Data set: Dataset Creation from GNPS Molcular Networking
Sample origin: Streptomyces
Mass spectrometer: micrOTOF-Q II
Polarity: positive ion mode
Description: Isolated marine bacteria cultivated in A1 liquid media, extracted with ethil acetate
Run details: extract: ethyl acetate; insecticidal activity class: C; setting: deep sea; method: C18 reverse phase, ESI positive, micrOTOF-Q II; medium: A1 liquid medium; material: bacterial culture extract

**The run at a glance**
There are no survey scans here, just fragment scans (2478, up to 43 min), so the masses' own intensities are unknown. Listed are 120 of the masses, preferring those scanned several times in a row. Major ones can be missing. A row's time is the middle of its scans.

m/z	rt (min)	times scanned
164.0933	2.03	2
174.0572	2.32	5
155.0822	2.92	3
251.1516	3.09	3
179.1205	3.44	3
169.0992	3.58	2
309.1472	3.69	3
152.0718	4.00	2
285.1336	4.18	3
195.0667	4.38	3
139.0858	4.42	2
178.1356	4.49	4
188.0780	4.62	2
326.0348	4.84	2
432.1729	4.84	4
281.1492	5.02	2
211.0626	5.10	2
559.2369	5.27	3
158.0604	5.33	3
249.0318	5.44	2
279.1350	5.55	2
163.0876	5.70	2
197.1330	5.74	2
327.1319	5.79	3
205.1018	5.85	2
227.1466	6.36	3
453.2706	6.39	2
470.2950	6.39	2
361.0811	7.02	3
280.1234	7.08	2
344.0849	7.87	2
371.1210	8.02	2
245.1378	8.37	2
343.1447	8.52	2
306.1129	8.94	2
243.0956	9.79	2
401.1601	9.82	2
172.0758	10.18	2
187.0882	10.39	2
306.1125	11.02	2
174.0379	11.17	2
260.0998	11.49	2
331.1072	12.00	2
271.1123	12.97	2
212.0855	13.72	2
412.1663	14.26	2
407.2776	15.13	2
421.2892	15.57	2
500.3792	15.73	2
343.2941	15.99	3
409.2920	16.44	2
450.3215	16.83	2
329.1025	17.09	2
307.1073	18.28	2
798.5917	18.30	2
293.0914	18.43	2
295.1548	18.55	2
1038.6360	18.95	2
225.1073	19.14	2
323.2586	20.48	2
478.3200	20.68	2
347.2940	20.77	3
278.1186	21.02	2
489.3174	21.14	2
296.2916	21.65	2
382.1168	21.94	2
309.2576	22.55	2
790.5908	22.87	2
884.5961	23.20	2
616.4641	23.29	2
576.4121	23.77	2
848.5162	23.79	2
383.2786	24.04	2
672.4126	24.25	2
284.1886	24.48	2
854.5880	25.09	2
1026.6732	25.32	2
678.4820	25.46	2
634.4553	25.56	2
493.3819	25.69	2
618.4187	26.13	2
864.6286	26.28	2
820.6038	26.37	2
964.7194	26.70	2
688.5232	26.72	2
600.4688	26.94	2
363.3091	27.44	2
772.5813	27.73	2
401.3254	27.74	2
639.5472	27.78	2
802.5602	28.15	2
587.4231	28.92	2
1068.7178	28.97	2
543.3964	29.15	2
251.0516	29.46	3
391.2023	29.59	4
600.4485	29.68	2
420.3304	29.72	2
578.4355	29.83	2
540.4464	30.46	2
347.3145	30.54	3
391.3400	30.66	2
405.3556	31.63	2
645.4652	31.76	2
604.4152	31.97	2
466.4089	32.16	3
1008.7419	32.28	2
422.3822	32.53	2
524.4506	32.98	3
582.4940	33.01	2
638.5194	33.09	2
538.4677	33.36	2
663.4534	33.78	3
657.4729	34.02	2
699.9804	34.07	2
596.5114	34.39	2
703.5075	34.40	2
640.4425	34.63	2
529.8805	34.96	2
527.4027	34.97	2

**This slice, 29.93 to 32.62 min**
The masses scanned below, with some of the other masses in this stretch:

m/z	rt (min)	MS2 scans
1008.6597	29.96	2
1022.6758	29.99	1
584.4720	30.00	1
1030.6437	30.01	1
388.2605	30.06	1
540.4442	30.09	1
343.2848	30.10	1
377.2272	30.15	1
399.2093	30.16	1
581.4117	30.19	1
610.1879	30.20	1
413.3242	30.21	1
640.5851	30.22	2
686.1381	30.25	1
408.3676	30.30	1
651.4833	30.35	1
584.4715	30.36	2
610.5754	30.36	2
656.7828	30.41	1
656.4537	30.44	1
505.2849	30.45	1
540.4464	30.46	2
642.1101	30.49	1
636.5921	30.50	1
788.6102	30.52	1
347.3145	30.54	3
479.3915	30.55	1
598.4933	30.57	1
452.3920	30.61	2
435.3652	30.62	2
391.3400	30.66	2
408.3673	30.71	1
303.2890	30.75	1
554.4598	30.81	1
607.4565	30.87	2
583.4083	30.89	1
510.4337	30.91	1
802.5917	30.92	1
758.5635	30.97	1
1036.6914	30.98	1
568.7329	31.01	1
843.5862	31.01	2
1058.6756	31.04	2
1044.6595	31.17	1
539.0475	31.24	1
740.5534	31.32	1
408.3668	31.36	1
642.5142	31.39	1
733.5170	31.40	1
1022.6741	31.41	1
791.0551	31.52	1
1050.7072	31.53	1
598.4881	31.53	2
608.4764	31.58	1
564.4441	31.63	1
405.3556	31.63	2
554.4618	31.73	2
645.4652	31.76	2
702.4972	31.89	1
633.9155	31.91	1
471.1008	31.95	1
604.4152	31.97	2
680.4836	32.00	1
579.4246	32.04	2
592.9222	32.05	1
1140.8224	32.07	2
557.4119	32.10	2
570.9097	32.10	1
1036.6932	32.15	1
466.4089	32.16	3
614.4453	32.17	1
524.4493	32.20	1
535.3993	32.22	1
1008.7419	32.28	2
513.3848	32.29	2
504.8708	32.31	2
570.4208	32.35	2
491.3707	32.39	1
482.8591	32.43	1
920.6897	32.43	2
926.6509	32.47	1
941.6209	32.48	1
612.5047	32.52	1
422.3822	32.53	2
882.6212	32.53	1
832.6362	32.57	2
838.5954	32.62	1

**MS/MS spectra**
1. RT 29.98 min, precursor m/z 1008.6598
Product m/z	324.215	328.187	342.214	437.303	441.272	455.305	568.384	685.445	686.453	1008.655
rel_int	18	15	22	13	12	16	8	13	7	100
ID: Likely formula C51H89N7O13 ([M+H]+, ion C51H90N7O13+).
Candidates for C51H89N7O13 [M+H]+, with the chance of each: Surfactin A, CC(C)CCCCCCCC1CC(=O)NC(CCC(=O)O)C(=O)NC(CC(C)C)C(=O)NC(CC(C)C)C(=O)NC(C(C)C)C(=O)NC(CC(=O)O)C(=O)NC(CC(C)C)C(=O)NC(CC(C)C)C(=O)O1 0.09; CCC(C)C1NC(=O)C(CC(C)C)NC(=O)C(CC(=O)O)NC(=O)C(C(C)C)NC(=O)C(CC(C)C)NC(=O)C(CC(C)C)NC(=O)C(CCC(=O)O)NC(=O)CC(CCCCCCCC(C)C)OC1=O 0.03; other 0.88

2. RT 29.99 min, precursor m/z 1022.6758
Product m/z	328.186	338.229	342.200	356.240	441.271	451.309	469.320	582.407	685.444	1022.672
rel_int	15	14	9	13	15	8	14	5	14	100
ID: Likely formula C52H91N7O13 ([M+H]+, ion C52H92N7O13+).
Candidates for C52H91N7O13 [M+H]+, with the chance of each: CCC(C)C1NC(=O)C(CC(C)C)NC(=O)C(CC(=O)O)NC(=O)C(C(C)C)NC(=O)C(CC(C)C)NC(=O)C(CC(C)C)NC(=O)C(CCC(=O)O)NC(=O)CC(CCCCCCCCC(C)C)OC1=O 0.09; Surfactin B, CC(C)CCCCCCCCC1CC(=O)NC(CCC(=O)O)C(=O)NC(CC(C)C)C(=O)NC(CC(C)C)C(=O)NC(C(C)C)C(=O)NC(CC(=O)O)C(=O)NC(CC(C)C)C(=O)NC(CC(C)C)C(=O)O1 0.07; Surfactin, CCCCCCCCCCCC1CC(=O)NC(CCC(=O)O)C(=O)NC(CC(C)C)C(=O)NC(CC(C)C)C(=O)NC(C(C)C)C(=O)NC(CC(=O)O)C(=O)NC(CC(C)C)C(=O)NC(CC(C)C)C(=O)O1 0.03; other 0.81

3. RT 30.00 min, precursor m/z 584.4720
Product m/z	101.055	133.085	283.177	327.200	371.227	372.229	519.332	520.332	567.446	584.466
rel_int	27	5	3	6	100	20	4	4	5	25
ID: Tentative composition C30H66NO9+. This spectrum alone may not be enough to confirm it.
Candidates for C30H62O9 [M+NH4]+, with the chance of each: CCCCCCCCCCCCCCOCCOCCOCCOCCOCCOCCOCCOCCO 0.37; other 0.63

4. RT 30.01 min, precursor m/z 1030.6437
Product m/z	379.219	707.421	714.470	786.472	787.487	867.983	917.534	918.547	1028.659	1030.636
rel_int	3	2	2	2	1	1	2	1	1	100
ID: Elutes with scan 1, and the two masses fit one molecule, C51H89N7O13, as [M+H]+ there and [M+Na]+ here. The ion is then C51H89N7NaO13+.

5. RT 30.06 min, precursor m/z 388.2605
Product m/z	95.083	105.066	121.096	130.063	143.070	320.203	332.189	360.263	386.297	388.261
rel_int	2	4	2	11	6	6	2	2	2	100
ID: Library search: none. No confident formula. Neutral losses: CO to 360.263. Low-mass fragments fit 143.070 C7H11O3+, 121.096 C4H13N2O2+.

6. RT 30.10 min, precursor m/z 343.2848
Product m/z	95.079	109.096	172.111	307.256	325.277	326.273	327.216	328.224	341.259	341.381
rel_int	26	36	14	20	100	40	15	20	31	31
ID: Tentative composition C20H39O4+. Much of the strong signal is not assigned to this ion.

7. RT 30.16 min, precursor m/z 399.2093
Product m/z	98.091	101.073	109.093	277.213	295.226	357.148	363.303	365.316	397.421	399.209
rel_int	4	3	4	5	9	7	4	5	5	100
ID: Tentatively Zanoterone, C#CC1(O)CCC2C3CCC4Cc5nn(S(C)(=O)=O)cc5CC4(C)C3CCC21C (C23H32N2O3S, [M+H-H2O]+).

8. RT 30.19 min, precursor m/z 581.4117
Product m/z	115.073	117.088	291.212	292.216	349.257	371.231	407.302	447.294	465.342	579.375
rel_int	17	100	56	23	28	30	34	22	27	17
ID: The ion at 291.212 would be the monomer if this is a proton-bound dimer. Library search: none. No confident formula.

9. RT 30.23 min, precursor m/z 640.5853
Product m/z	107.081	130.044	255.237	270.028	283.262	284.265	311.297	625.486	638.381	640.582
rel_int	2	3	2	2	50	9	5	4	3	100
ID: Tentative composition C39H78NO5+.

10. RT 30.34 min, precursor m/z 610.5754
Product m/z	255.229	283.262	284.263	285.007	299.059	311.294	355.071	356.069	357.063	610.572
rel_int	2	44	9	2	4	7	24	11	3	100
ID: Tentative composition C38H76NO4+.

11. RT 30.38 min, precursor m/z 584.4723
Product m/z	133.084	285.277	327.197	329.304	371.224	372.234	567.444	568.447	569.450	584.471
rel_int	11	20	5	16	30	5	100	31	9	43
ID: Tentatively CCCCCCCCCCCCCCOCCOCCOCCOCCOCCOCCOCCOCCO or a related isomer (C30H62O9, [M+NH4]+).

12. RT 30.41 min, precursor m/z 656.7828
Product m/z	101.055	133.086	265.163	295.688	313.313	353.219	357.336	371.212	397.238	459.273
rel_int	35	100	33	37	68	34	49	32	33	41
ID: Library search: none. No confident formula. Low-mass fragments fit 133.086 C6H13O3+. Often a marker: 133.086 (polyethylene glycol unit); isomers are possible.

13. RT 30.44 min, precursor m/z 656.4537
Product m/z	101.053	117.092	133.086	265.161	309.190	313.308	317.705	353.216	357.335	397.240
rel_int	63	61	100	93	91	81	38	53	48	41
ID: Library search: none. No confident formula. Low-mass fragments fit 133.086 C6H13O3+, 117.092 C6H13O2+. Often a marker: 133.086 (polyethylene glycol unit); isomers are possible.

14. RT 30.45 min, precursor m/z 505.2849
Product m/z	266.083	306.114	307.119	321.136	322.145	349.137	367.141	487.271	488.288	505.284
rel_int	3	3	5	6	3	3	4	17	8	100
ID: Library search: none. No confident formula. Neutral losses: H2O to 487.271.

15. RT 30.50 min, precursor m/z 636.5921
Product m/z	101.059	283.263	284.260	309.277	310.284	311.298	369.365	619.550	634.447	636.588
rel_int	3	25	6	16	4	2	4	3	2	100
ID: Likely formula C40H78NO4 ([M]+, ion C40H78NO4+).
Candidates for C40H78NO4 [M]+, with the chance of each: CCCCCCCCC=CCCCCCCCC(=O)OCC[N+](C)(C)CCOC(=O)CCCCCCCCCCCCCCC (in silico) 0.21; other 0.79

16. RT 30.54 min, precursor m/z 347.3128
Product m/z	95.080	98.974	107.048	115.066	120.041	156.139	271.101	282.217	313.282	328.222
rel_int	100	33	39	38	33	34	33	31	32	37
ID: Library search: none. No confident formula.

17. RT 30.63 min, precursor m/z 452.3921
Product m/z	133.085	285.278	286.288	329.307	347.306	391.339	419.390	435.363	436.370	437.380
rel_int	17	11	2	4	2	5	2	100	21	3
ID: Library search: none. Formula candidates: C28H54NOS+ 0.16. Neutral losses: NH3 to 435.363.

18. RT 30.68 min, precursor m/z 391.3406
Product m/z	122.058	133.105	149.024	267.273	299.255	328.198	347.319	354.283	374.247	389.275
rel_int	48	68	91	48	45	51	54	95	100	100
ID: Tentative composition C22H47O5+. This ion alone may not settle the call.

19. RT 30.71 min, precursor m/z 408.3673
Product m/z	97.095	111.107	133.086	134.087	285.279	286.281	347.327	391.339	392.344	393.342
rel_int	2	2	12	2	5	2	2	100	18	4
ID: Likely formula C22H46O5 ([M+NH4]+, ion C22H50NO5+).
Candidates for C22H46O5 [M+NH4]+, with the chance of each: 2-[2-[2-(2-tetradecoxyethoxy)ethoxy]ethoxy]ethanol, CCCCCCCCCCCCCCOCCOCCOCCOCCO 0.48; other 0.52

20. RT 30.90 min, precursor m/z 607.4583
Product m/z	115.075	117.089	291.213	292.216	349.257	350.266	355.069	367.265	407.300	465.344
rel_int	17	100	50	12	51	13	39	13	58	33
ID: Likely siloxane background ion. This scan alone may not settle the call.

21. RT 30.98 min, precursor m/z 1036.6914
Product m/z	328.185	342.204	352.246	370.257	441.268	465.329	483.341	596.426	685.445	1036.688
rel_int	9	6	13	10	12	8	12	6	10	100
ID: Tentatively Pumilacidin B, CC(C)CCCCCCCCCC1CC(=O)NC(CCC(=O)O)C(=O)NC(CC(C)C)C(=O)NC(CC(C)C)C(=O)NC(CC(C)C)C(=O)NC(CC(=O)O)C(=O)NC(CC(C)C)C(=O)NC(C(C)C)C(=O)O1 or a related isomer (C53H93N7O13, [M+H]+).

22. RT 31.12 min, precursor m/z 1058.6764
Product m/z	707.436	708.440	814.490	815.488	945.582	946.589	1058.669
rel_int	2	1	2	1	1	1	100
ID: Comes out with scan 21, and the two masses fit one molecule, C53H93N7O13, as [M+H]+ there and [M+Na]+ here. Without that clue: Tentatively CCCCCCCCCCCCCC1CC(=O)NC(CCC(=O)O)C(=O)NC(C(C)C)C(=O)NC(CC(C)C)C(=O)NC(C(C)C)C(=O)NC(CC(=O)O)C(=O)NC(CC(C)C)C(=O)NC(CC(C)C)C(=O)O1 or a related isomer (C53H93N7O13, [M+Na]+).

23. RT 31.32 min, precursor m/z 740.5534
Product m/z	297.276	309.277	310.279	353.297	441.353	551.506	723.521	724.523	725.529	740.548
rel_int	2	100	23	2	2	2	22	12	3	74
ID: Likely formula C38H74O12 ([M+NH4]+, ion C38H78NO12+). Class: Fatty Acyls.
Candidates for C38H74O12 [M+NH4]+, with the chance of each: CCCCCCCCC=CCCCCCCCC(=O)OCCOCCOCCOCCOCCOCCOCCOCCOCCOCCO (in silico) 0.19; other 0.81

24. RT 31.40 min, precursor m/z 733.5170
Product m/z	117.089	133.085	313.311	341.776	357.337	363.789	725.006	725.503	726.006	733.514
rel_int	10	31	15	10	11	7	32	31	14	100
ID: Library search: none. No confident formula.

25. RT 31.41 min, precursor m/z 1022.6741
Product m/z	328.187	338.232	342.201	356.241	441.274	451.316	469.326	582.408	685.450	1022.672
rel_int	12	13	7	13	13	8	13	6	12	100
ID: Likely formula C52H91N7O13 ([M+H]+, ion C52H92N7O13+). Class: Peptidomimetics.
Candidates for C52H91N7O13 [M+H]+, with the chance of each: CCC(C)C1NC(=O)C(CC(C)C)NC(=O)C(CC(=O)O)NC(=O)C(C(C)C)NC(=O)C(CC(C)C)NC(=O)C(CC(C)C)NC(=O)C(CCC(=O)O)NC(=O)CC(CCCCCCCCC(C)C)OC1=O 0.09; Surfactin B, CC(C)CCCCCCCCC1CC(=O)NC(CCC(=O)O)C(=O)NC(CC(C)C)C(=O)NC(CC(C)C)C(=O)NC(C(C)C)C(=O)NC(CC(=O)O)C(=O)NC(CC(C)C)C(=O)NC(CC(C)C)C(=O)O1 0.07; Surfactin, CCCCCCCCCCCC1CC(=O)NC(CCC(=O)O)C(=O)NC(CC(C)C)C(=O)NC(CC(C)C)C(=O)NC(C(C)C)C(=O)NC(CC(=O)O)C(=O)NC(CC(C)C)C(=O)NC(CC(C)C)C(=O)O1 0.03; other 0.81

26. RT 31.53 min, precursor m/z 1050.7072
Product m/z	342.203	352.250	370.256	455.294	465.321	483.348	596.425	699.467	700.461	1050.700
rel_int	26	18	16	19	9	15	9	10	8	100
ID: Likely formula C54H95N7O13 ([M+H]+, ion C54H96N7O13+).
Candidates for C54H95N7O13 [M+H]+, with the chance of each: [Ile4,7]Surfactin, CCCCCCCCCCCCC1CC(=O)NC(CCC(=O)O)C(=O)NC(CC(C)C)C(=O)NC(CC(C)C)C(=O)NC(C(C)CC)C(=O)NC(CC(=O)O)C(=O)NC(CC(C)C)C(=O)NC(C(C)CC)C(=O)O1 0.19; CCC(C)CCCCCCCCCCC(=O)N1C(=O)C(C(C)CC)NC(=O)C(CC(C)C)NC(=O)C(CC(=O)O)NC(=O)C(CC(C)C)NC(=O)C(CC(C)C)NC(=O)C(CC(C)C)NC(=O)C1C(O)CC(=O)O 0.03; CC(C)CCCCCCCCCC1CC(=O)NC(CCC(=O)O)C(=O)NC(CC(C)C)C(=O)NC(CC(C)C)C(=O)NC(CC(C)C)C(=O)NC(CC(=O)O)C(=O)NC(CC(C)C)C(=O)NC(CC(C)C)C(=O)O1 (in silico) 0.03; other 0.75

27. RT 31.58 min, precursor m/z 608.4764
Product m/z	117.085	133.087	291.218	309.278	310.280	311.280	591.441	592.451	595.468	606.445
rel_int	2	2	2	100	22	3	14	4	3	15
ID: Likely formula C32H62O9 ([M+NH4]+, ion C32H66NO9+). Class: Fatty Acyls.
Candidates for C32H62O9 [M+NH4]+, with the chance of each: CCCCCCCCC=CCCCCCCCC(=O)OCCOCCOCCOCCOCCOCCOCCO (in silico) 0.16; other 0.84

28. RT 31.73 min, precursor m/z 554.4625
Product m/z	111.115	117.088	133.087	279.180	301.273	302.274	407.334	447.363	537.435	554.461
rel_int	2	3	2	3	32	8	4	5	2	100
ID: Likely formula C29H60O8 ([M+NH4]+, ion C29H64NO8+).

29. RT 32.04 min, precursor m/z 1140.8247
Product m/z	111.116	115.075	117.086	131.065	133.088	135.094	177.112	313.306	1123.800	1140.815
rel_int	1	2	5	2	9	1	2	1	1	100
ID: Tentative composition C56H118NO21+.

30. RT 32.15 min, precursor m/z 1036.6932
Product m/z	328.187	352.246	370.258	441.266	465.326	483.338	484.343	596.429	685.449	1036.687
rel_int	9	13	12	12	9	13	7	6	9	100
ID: Tentatively Pumilacidin B, CC(C)CCCCCCCCCC1CC(=O)NC(CCC(=O)O)C(=O)NC(CC(C)C)C(=O)NC(CC(C)C)C(=O)NC(CC(C)C)C(=O)NC(CC(=O)O)C(=O)NC(CC(C)C)C(=O)NC(C(C)C)C(=O)O1 or a related isomer (C53H93N7O13, [M+H]+).

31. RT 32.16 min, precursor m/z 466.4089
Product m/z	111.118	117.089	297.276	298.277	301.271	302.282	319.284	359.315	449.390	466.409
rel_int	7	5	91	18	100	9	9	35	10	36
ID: Tentative composition C25H56NO6+. This scan alone may not settle the call. Much of the strong signal is not assigned to this ion.

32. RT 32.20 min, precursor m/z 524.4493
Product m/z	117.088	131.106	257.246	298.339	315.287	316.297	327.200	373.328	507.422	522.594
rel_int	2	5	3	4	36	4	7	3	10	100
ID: Tentative composition C28H62NO7+. Much of the strong signal is not assigned to this ion.

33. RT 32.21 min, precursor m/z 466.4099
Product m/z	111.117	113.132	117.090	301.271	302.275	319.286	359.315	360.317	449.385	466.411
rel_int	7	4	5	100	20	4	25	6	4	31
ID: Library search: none. Formula candidates: C29H53N3Na+ 0.41. Low-mass fragments fit 111.117 C8H15+.

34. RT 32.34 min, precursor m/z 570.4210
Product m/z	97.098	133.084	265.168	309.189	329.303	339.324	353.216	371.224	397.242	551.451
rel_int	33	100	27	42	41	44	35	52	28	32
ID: Tentative composition C28H60NO10+.

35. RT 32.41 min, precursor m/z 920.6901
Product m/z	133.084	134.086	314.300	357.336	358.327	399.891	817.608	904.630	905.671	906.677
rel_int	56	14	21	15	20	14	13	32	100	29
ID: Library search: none. No confident formula.

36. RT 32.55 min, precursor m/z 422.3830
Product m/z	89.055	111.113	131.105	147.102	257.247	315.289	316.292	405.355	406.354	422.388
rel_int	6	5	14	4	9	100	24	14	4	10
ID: Likely formula C23H48O5 ([M+NH4]+, ion C23H52NO5+). Much of the strong signal is not assigned to this ion.

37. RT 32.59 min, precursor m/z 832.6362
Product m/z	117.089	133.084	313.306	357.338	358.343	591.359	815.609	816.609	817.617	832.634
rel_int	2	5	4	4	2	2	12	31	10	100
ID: Likely formula C42H86O14 ([M+NH4]+, ion C42H90NO14+).

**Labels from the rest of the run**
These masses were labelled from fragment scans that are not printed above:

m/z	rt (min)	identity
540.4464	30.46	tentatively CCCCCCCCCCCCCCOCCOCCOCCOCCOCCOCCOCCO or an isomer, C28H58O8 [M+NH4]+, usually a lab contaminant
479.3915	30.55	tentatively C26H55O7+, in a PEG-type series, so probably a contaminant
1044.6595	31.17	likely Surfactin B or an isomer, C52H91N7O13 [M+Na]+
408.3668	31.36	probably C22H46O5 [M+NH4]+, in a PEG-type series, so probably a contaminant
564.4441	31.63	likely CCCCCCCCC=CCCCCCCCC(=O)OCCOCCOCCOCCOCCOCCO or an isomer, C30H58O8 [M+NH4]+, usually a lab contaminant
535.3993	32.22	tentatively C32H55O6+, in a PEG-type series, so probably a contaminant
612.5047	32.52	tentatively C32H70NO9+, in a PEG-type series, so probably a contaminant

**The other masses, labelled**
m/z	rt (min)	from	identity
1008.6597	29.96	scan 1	probably C51H89N7O13 [M+H]+
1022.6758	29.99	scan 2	probably C52H91N7O13 [M+H]+
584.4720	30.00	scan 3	tentatively C30H66NO9+
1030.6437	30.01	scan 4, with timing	probably [M+Na]+ of the molecule that gives 1008.6597 (C51H89N7O13)
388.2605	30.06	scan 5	no label
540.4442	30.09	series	probably a PEG-type polymer or detergent, one of a series with steps of C2H4O
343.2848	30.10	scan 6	tentatively C20H39O4+ (the spectrum may be mixed)
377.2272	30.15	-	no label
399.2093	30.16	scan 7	tentatively Zanoterone, C23H32N2O3S [M+H-H2O]+
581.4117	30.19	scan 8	no label
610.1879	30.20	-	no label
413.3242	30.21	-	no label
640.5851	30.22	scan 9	tentatively C39H78NO5+
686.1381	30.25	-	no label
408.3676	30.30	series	probably a PEG-type polymer or detergent, one of a series with steps of C2H4O
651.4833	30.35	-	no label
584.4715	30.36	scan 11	tentatively CCCCCCCCCCCCCCOCCOCCOCCOCCOCCOCCOCCOCCO or an isomer, C30H62O9 [M+NH4]+, usually a lab contaminant
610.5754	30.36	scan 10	tentatively C38H76NO4+
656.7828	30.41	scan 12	no label
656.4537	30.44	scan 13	no label
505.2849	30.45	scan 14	no label
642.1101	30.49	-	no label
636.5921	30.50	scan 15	probably C40H78NO4 [M]+
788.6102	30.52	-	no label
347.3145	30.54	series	probably a PEG-type polymer or detergent, one of a series with steps of C2H4O
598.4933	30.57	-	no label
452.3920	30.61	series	probably a PEG-type polymer or detergent, one of a series with steps of C2H4O
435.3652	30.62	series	probably a PEG-type polymer or detergent, one of a series with steps of C2H4O
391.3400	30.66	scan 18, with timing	probably [M+H]+ of the molecule that gives 408.3673 (C22H46O5), in a PEG-type series, so probably a contaminant
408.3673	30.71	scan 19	probably C22H46O5 [M+NH4]+, in a PEG-type series, so probably a contaminant
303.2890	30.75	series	probably a PEG-type polymer or detergent, one of a series with steps of C2H4O
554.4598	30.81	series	probably a PEG-type polymer or detergent, one of a series with steps of C2H4O
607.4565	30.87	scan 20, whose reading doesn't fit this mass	no label
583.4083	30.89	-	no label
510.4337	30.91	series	probably a PEG-type polymer or detergent, one of a series with steps of C2H4O
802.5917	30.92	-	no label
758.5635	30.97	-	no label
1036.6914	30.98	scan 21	tentatively Pumilacidin B or an isomer, C53H93N7O13 [M+H]+
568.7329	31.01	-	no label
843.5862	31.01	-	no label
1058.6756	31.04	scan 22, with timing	tentatively CCCCCCCCCCCCCC1CC(=O)NC(CCC(=O)O)C(=O)NC(C(C)C)C(=O)NC(CC(C)C)C(=O)NC(C(C)C)C(=O)NC(CC(=O)O)C(=O)NC(CC(C)C)C(=O)NC(CC(C)C)C(=O)O1 or an isomer, C53H93N7O13 [M+Na]+, though it may just be [M+Na]+ of the molecule that gives 1036.6914 (tentatively Pumilacidin B or an isomer)
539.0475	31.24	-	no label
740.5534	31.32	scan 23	probably C38H74O12 [M+NH4]+
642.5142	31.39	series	probably a PEG-type polymer or detergent, one of a series with steps of C2H4O
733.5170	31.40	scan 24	no label
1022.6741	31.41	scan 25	probably C52H91N7O13 [M+H]+
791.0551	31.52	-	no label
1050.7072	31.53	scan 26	probably C54H95N7O13 [M+H]+
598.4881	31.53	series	probably a PEG-type polymer or detergent, one of a series with steps of C2H4O
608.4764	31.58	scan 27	probably C32H62O9 [M+NH4]+
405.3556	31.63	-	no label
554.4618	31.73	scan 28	probably C29H60O8 [M+NH4]+, in a PEG-type series, so probably a contaminant
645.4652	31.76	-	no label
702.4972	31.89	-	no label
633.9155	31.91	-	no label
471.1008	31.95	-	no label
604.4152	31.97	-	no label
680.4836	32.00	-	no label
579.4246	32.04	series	probably a PEG-type polymer or detergent, one of a series with steps of C2H4O
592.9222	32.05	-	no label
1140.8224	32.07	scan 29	tentatively C56H118NO21+
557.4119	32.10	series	probably a PEG-type polymer or detergent, one of a series with steps of C2H4O
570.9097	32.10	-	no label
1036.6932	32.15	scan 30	tentatively Pumilacidin B or an isomer, C53H93N7O13 [M+H]+
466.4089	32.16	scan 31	tentatively C25H56NO6+ (the spectrum may be mixed), in a PEG-type series, so probably a contaminant
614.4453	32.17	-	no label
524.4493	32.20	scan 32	tentatively C28H62NO7+ (the spectrum may be mixed)
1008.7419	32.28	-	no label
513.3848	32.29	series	probably a PEG-type polymer or detergent, one of a series with steps of C2H4O
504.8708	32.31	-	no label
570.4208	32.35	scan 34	tentatively C28H60NO10+
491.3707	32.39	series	probably a PEG-type polymer or detergent, one of a series with steps of C2H4O
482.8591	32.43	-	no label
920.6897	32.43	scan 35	no label
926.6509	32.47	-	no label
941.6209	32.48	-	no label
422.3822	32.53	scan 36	probably C23H48O5 [M+NH4]+ (the spectrum may be mixed), in a PEG-type series, so probably a contaminant
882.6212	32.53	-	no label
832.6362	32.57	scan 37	probably C42H86O14 [M+NH4]+
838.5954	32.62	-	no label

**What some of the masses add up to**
- At 29.96 min, 2 masses probably come from one molecule, C51H89N7O13: 1008.6597 [M+H]+ and 1030.6437 [M+Na]+.
- At 30.71 min, 2 masses probably come from one molecule, C22H46O5, in a PEG-type series, so probably a contaminant: 408.3673 [M+NH4]+ and 391.3400 [M+H]+.